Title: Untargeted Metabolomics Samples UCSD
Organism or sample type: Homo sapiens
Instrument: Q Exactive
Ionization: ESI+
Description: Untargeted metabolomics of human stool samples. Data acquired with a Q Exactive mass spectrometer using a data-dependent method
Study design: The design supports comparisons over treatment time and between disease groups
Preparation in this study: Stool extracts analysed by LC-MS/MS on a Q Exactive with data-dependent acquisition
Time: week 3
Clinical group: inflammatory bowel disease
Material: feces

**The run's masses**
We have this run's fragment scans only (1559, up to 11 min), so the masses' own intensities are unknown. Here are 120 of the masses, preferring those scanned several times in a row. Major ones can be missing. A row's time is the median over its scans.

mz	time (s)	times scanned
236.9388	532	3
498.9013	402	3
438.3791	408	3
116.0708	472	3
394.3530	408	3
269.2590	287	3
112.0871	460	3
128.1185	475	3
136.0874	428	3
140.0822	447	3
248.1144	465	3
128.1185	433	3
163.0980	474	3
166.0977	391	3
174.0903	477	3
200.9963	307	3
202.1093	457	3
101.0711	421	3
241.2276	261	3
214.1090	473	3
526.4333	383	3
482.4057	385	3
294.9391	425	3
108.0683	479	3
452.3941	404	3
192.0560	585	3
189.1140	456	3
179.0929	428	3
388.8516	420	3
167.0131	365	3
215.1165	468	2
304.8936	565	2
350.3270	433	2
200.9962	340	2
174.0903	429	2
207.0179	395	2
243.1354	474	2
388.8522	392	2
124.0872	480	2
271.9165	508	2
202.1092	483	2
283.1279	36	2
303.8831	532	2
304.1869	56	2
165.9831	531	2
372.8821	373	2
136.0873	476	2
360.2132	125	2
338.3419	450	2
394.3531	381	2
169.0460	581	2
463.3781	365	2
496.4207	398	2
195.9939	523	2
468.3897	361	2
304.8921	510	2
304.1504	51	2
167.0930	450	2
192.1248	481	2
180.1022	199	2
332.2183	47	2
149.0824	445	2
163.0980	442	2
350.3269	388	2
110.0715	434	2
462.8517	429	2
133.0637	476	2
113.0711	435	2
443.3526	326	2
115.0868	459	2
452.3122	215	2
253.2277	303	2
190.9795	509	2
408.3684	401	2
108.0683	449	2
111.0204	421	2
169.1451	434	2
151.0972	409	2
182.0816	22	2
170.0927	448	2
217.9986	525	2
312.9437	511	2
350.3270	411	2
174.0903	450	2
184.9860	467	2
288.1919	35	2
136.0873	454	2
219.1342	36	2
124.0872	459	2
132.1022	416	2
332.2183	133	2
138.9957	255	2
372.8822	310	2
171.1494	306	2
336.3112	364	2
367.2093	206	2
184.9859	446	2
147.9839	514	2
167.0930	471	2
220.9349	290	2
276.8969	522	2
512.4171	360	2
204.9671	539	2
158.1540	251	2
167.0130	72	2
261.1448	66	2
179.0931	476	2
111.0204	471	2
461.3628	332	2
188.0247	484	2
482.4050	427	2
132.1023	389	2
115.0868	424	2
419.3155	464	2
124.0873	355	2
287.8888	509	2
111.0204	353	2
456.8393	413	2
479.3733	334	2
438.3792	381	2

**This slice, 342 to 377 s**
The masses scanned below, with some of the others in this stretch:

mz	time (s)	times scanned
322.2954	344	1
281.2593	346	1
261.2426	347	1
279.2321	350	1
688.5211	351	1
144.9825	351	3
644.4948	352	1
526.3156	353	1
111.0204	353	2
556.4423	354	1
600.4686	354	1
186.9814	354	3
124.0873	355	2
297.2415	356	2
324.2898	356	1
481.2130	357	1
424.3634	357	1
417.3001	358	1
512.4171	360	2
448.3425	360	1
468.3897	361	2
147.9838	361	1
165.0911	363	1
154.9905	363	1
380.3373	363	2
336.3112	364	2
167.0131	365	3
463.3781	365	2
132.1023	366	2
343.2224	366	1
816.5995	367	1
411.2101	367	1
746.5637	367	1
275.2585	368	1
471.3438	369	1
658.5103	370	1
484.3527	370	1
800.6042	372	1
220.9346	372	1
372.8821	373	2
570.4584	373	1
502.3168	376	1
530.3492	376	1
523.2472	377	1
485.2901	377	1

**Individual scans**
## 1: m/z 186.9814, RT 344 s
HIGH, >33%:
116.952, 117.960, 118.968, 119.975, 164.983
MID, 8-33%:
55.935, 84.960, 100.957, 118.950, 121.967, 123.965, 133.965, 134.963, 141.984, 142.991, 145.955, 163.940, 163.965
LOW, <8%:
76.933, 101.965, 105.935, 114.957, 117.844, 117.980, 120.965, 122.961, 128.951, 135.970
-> Reads as inorganic or metal-containing ion.

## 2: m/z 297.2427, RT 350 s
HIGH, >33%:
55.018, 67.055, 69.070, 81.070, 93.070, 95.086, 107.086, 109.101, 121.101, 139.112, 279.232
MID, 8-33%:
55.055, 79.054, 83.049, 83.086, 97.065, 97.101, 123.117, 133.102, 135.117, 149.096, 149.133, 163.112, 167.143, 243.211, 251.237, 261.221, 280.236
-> A weak lead: FA 18:2;O, C18H32O3, [M+H]+.
Peak formulas, by exact mass: m/z 55.018 C3H3O+; m/z 55.055 C4H7+; m/z 67.055 C5H7+; m/z 69.070 C5H9+; m/z 79.054 C6H7+; m/z 81.070 C6H9+; m/z 83.049 C5H7O+; m/z 83.086 C6H11+; m/z 93.070 C7H9+; m/z 95.086 C7H11+; m/z 97.065 C6H9O+; m/z 97.101 C7H13+; m/z 107.086 C8H11+; m/z 109.101 C8H13+; m/z 121.101 C9H13+; m/z 123.117 C9H15+; m/z 133.102 C10H13+; m/z 135.117 C10H15+; m/z 139.112 C9H15O+; m/z 149.096 C10H13O+; m/z 149.133 C11H17+; m/z 163.112 C11H15O+; m/z 167.143 C11H19O+; m/z 243.211 C18H27+ loss of 3 H2O; m/z 251.237 C17H31O+ loss of CH2O2; m/z 261.221 C18H29O+ loss of 2 H2O; m/z 279.232 C18H31O2+ loss of H2O

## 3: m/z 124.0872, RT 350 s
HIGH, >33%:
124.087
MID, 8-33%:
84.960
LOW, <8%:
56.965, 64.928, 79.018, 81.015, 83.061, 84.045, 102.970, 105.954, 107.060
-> Tentative composition C6H10N3+. The call may need more than this one scan.

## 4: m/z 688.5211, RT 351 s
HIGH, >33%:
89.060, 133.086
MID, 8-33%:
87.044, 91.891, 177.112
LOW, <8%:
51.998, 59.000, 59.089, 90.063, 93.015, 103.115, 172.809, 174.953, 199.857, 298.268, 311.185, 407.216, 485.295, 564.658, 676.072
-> [M+NH4]+ of C34H70O12; a weak lead is CCCCCCCCCCCCOCCOCCOCCOCCOCCOCCOCCOCCOCCOCCOCCO or something close to it. This scan alone may not settle the call.
Chance of each structure for C34H70O12 [M+NH4]+: CCCCCCCCCCCCOCCOCCOCCOCCOCCOCCOCCOCCOCCOCCOCCO, p=0.32; CCCCCCCOCCOCCOCCOCCOCCOCCOCCOCCOCCOCCOCCOCCCCC, p=0.07; CCCCCCOCCOCCOCCOCCOCCOCCOCCOCCOCCOCCOCCOCCCCCC, p=0.06; CCCCCCCCCOCCOCCOCCOCCOCCOCCOCCOCCOCCOCCOCCOCCC, p=0.04; CCCCCCCCOCCOCCOCCOCCOCCOCCOCCOCCOCCOCCOCCOCCCC, p=0.03; something else, p=0.48
Peak formulas, by exact mass: m/z 87.044 C4H7O2+; m/z 89.060 C4H9O2+; m/z 133.086 C6H13O3+; m/z 177.112 C8H17O4+; m/z 311.185 C17H27O5+

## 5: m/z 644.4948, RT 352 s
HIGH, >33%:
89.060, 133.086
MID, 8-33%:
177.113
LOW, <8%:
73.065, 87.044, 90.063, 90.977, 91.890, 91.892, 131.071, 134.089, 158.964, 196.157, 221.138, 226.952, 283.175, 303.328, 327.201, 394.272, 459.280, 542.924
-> Ion C32H70NO11+, likely [M+NH4]+ of C32H66O11; structure open. Likely class: Organooxygen compounds.
Chance of each structure for C32H66O11 [M+NH4]+: CCCCCCCCCCCCOCCOCCOCCOCCOCCOCCOCCOCCOCCOCCO, p=0.37; CC(C)CC(C)CC(CC(C)C)OCCOCCOCCOCCOCCOCCOCCOCCOCCOCCO, p=0.06; CCCCCCCCCCC(C)OCCOCCOCCOCCOCCOCCOCCOCCOCCOCCO (in silico), p=0.04; something else, p=0.53
Peak formulas, by exact mass: m/z 87.044 C4H7O2+; m/z 89.060 C4H9O2+; m/z 133.086 C6H13O3+; m/z 177.113 C8H17O4+

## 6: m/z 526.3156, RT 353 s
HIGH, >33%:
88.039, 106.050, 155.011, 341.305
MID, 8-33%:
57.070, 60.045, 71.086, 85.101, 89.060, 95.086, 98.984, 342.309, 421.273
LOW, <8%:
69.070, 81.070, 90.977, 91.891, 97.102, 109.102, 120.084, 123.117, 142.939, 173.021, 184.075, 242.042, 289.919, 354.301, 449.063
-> A weak lead: LPS 18:0, C24H48NO9P, [M+H]+.
Peak formulas, by exact mass: m/z 57.070 C4H9+; m/z 60.045 C2H6NO+; m/z 69.070 C5H9+; m/z 71.086 C5H11+; m/z 81.070 C6H9+; m/z 85.101 C6H13+; m/z 88.039 C3H6NO2+; m/z 89.060 C4H9O2+; m/z 95.086 C7H11+; m/z 97.102 C7H13+; m/z 98.984 H4O4P+; m/z 106.050 C3H8NO3+; m/z 109.102 C8H13+; m/z 123.117 C9H15+; m/z 155.011 C3H8O5P+; m/z 173.021 C3H10O6P+; m/z 242.042 C6H13NO7P+; m/z 341.305 C21H41O3+; m/z 354.301 C21H40NO3+; m/z 421.273 C21H42O6P+

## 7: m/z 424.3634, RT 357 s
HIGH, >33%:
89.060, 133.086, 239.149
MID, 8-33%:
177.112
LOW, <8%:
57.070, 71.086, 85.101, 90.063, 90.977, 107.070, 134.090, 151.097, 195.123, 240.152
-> [M+NH4]+ of C22H46O6; probably Laureth-5, CCCCCCCCCCCCOCCOCCOCCOCCOCCO or a near isomer.
Chance of each structure for C22H46O6 [M+NH4]+: Laureth-5, CCCCCCCCCCCCOCCOCCOCCOCCOCCO, p=0.49; CCCCCCCCCCC(C)OCCOCCOCCOCCOCCO, p=0.17; CCCCCCCCCC(CC)OCCOCCOCCOCCOCCO, p=0.09; CCCCCCCC(CCCC)OCCOCCOCCOCCOCCO, p=0.04; something else, p=0.21
Peak formulas, by exact mass: m/z 151.097 C6H15O4+; m/z 239.149 C10H23O6+

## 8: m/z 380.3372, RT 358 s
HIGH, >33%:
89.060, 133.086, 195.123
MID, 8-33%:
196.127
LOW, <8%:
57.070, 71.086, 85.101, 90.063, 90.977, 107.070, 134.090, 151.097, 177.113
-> [M+NH4]+ of C20H42O5; a weak lead is 3,6,9,12-Tetraoxatetracosan-1-ol, CCCCCCCCCCCCOCCOCCOCCOCCO or something close to it.
Peak formulas, by exact mass: m/z 107.070 C4H11O3+; m/z 151.097 C6H15O4+; m/z 195.123 C8H19O5+

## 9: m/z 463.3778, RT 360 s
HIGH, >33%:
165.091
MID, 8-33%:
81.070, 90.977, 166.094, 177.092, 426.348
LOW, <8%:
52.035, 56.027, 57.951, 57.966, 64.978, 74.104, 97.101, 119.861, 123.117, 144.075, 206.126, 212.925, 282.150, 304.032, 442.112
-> Ion C29H51O4+, likely [M+H]+ of C29H50O4; structure open. Likely class: Prenol lipids. This scan alone may not settle the call.
Chance of each structure for C29H50O4 [M+H]+: Cc1c(C)c2c(c(C)c1O)CCC(C)(CCCC(C)CCCC(C)(O)CCCC(C)(C)O)O2, p=0.14; Cc1c(C)c2c(c(C)c1O)CCC(C)(CCCC(C)CC(O)CC(C)CCCC(C)(C)O)O2, p=0.04; CC1=C(C)C(=O)C(CCC(C)(O)CCCC(C)CCCC(C)CCCC(C)CO)=C(C)C1=O, p=0.04; something else, p=0.78
Peak formulas, by exact mass: m/z 81.070 C6H9+; m/z 97.101 C7H13+; m/z 123.117 C9H15+; m/z 165.091 C10H13O2+; m/z 177.092 C11H13O2+

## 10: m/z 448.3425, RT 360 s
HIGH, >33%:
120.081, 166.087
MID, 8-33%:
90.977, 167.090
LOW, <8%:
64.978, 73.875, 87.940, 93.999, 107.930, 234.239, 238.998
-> Ion formula C27H46NO4+; adduct and structure open. Likely class: Carboxylic acids and derivatives. This scan alone may not settle the call.
Peak formulas, by exact mass: m/z 120.081 C8H10N+; m/z 166.087 C9H12NO2+

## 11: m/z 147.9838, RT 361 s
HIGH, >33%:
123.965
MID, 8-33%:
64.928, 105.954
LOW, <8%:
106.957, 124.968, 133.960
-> Reads as inorganic or metal-containing ion.

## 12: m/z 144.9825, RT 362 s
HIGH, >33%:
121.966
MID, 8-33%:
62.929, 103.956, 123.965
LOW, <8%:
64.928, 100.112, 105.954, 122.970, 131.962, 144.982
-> Reads as inorganic or metal-containing ion.

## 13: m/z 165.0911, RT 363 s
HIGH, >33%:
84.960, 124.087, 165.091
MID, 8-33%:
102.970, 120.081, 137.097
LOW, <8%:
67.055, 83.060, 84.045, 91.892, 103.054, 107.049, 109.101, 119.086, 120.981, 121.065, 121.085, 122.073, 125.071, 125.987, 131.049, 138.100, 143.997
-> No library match. No confident formula. Losses from the precursor: CO to 137.097. By mass alone: 137.097 C9H13O+, 124.087 C6H10N3+, 120.081 C8H10N+.

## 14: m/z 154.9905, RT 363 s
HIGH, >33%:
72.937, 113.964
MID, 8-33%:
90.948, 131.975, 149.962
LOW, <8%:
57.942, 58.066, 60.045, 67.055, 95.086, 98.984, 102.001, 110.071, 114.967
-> Reads as inorganic or metal-containing ion.

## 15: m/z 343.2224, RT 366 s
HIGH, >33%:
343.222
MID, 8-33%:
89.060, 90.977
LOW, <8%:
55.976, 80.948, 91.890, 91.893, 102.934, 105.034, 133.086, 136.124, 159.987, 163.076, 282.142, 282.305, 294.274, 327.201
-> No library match. No confident formula. By mass alone: 133.086 C6H13O3+, 89.060 C4H9O2+.

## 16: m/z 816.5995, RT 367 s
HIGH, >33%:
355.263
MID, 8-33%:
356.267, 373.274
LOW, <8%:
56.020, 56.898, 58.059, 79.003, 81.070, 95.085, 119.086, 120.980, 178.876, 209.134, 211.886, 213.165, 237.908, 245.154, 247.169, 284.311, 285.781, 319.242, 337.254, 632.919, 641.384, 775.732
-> [M+NH4]+ of C48H78O9; best candidate, uncertain: CC(CCC(=O)OC1CCC2(C)C(C1)CC(O)C1C2CC(O)C2(C)C(C(C)CCC(=O)O)CCC12)C1CCC2C3C(O)CC4CC(O)CCC4(C)C3CC(O)C12C.
Chance of each structure for C48H78O9 [M+NH4]+: CC(CCC(=O)OC1CCC2(C)C(C1)CC(O)C1C2CC(O)C2(C)C(C(C)CCC(=O)O)CCC12)C1CCC2C3C(O)CC4CC(O)CCC4(C)C3CC(O)C12C, p=0.52; something else, p=0.48
Peak formulas, by exact mass: m/z 119.086 C9H11+; m/z 213.165 C16H21+; m/z 245.154 C16H21O2+; m/z 247.169 C16H23O2+; m/z 337.254 C24H33O+; m/z 355.263 C24H35O2+; m/z 373.274 C24H37O3+

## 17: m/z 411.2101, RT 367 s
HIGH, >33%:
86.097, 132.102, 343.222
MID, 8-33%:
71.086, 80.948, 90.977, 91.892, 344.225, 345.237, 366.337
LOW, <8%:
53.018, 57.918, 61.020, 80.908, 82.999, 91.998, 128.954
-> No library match. No confident formula. By mass alone: 132.102 C6H14NO2+, 86.097 C5H12N+, 71.086 C5H11+.

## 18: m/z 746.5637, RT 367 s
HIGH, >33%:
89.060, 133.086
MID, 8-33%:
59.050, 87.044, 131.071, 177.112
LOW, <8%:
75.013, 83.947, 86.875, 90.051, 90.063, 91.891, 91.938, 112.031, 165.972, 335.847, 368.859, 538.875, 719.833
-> Ion C37H80NO13+, likely [M+NH4]+ of C37H76O13; structure open. Likely class: Organooxygen compounds.
Chance of each structure for C37H76O13 [M+NH4]+: CCCCCCCCCCCCCOCCOCCOCCOCCOCCOCCOCCOCCOCCOCCOCCOCCO, p=0.46; CC(C)CCCCCCCCCCOCCOCCOCCOCCOCCOCCOCCOCCOCCOCCOCCOCCO, p=0.04; something else, p=0.50
Peak formulas, by exact mass: m/z 59.050 C3H7O+; m/z 87.044 C4H7O2+; m/z 89.060 C4H9O2+; m/z 131.071 C6H11O3+; m/z 133.086 C6H13O3+; m/z 177.112 C8H17O4+

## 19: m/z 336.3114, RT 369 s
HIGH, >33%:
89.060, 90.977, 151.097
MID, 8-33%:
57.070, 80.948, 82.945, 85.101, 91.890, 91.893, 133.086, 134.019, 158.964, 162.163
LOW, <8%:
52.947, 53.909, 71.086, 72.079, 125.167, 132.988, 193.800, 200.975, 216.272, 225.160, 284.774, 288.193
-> [M+NH4]+ of C18H38O4; probably Triethylene Glycol Monododecyl Ether, CCCCCCCCCCCCOCCOCCOCCO or a near isomer. Likely class: Organooxygen compounds. This scan alone may not settle the call.
Peak formulas, by exact mass: m/z 57.070 C4H9+; m/z 71.086 C5H11+; m/z 85.101 C6H13+; m/z 151.097 C6H15O4+

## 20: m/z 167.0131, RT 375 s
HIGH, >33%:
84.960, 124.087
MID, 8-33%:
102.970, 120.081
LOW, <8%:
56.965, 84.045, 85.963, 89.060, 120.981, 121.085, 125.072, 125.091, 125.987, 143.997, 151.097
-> Reads as calcium adduct ion (CaC5H7N2O2+).

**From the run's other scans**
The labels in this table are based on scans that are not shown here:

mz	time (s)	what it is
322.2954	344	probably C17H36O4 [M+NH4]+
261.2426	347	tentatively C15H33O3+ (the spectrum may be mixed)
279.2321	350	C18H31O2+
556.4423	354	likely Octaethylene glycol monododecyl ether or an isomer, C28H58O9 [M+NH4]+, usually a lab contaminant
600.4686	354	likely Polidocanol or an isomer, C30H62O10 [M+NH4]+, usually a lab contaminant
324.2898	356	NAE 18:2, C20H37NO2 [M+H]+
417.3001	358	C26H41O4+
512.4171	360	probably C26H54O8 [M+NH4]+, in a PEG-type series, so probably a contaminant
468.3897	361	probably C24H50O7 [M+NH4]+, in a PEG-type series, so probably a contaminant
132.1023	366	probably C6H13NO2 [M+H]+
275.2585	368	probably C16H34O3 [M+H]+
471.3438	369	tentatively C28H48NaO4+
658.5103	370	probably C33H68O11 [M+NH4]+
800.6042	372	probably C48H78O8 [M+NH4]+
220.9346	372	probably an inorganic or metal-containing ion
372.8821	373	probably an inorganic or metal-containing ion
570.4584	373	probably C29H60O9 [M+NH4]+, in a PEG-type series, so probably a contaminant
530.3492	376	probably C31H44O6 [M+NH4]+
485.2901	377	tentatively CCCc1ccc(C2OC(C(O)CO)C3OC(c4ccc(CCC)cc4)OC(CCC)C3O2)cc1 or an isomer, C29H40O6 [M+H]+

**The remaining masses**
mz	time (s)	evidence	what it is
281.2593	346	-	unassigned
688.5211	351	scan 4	tentatively CCCCCCCCCCCCOCCOCCOCCOCCOCCOCCOCCOCCOCCOCCOCCO or an isomer, C34H70O12 [M+NH4]+, usually a lab contaminant
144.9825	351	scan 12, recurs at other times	probably an inorganic or metal-containing ion (perhaps background, or a peak's tail)
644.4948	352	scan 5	probably C32H66O11 [M+NH4]+, in a PEG-type series, so probably a contaminant
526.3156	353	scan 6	tentatively LPS 18:0, C24H48NO9P [M+H]+
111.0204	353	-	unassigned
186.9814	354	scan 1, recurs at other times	probably an inorganic or metal-containing ion (perhaps background, or a peak's tail)
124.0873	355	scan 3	tentatively C6H10N3+
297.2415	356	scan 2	tentatively FA 18:2;O, C18H32O3 [M+H]+
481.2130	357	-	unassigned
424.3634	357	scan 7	likely Laureth-5 or an isomer, C22H46O6 [M+NH4]+, usually a lab contaminant
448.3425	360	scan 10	probably C27H46NO4+
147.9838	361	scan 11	probably an inorganic or metal-containing ion
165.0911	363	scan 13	unassigned
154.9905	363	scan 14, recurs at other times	probably an inorganic or metal-containing ion (perhaps background, or a peak's tail)
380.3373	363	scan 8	tentatively 3,6,9,12-Tetraoxatetracosan-1-ol or an isomer, C20H42O5 [M+NH4]+, usually a lab contaminant
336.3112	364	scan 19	likely Triethylene Glycol Monododecyl Ether or an isomer, C18H38O4 [M+NH4]+, usually a lab contaminant
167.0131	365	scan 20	probably a calcium adduct ion
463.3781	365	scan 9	probably C29H50O4 [M+H]+
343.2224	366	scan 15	unassigned
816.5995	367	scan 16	tentatively CC(CCC(=O)OC1CCC2(C)C(C1)CC(O)C1C2CC(O)C2(C)C(C(C)CCC(=O)O)CCC12)C1CCC2C3C(O)CC4CC(O)CCC4(C)C3CC(O)C12C, C48H78O9 [M+NH4]+
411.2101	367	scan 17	unassigned
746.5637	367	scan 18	probably C37H76O13 [M+NH4]+
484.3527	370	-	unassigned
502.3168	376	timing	probably [M+NH4]+ of the molecule that gives 485.2901 (C29H40O6)
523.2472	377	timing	probably [M+K]+ of the molecule that gives 485.2901 (C29H40O6)

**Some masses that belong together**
- At 377 s, 3 masses probably come from one molecule, tentatively CCCc1ccc(C2OC(C(O)CO)C3OC(c4ccc(CCC)cc4)OC(CCC)C3O2)cc1 or an isomer (C29H40O6): 485.2901 [M+H]+, 502.3168 [M+NH4]+ and 523.2472 [M+K]+.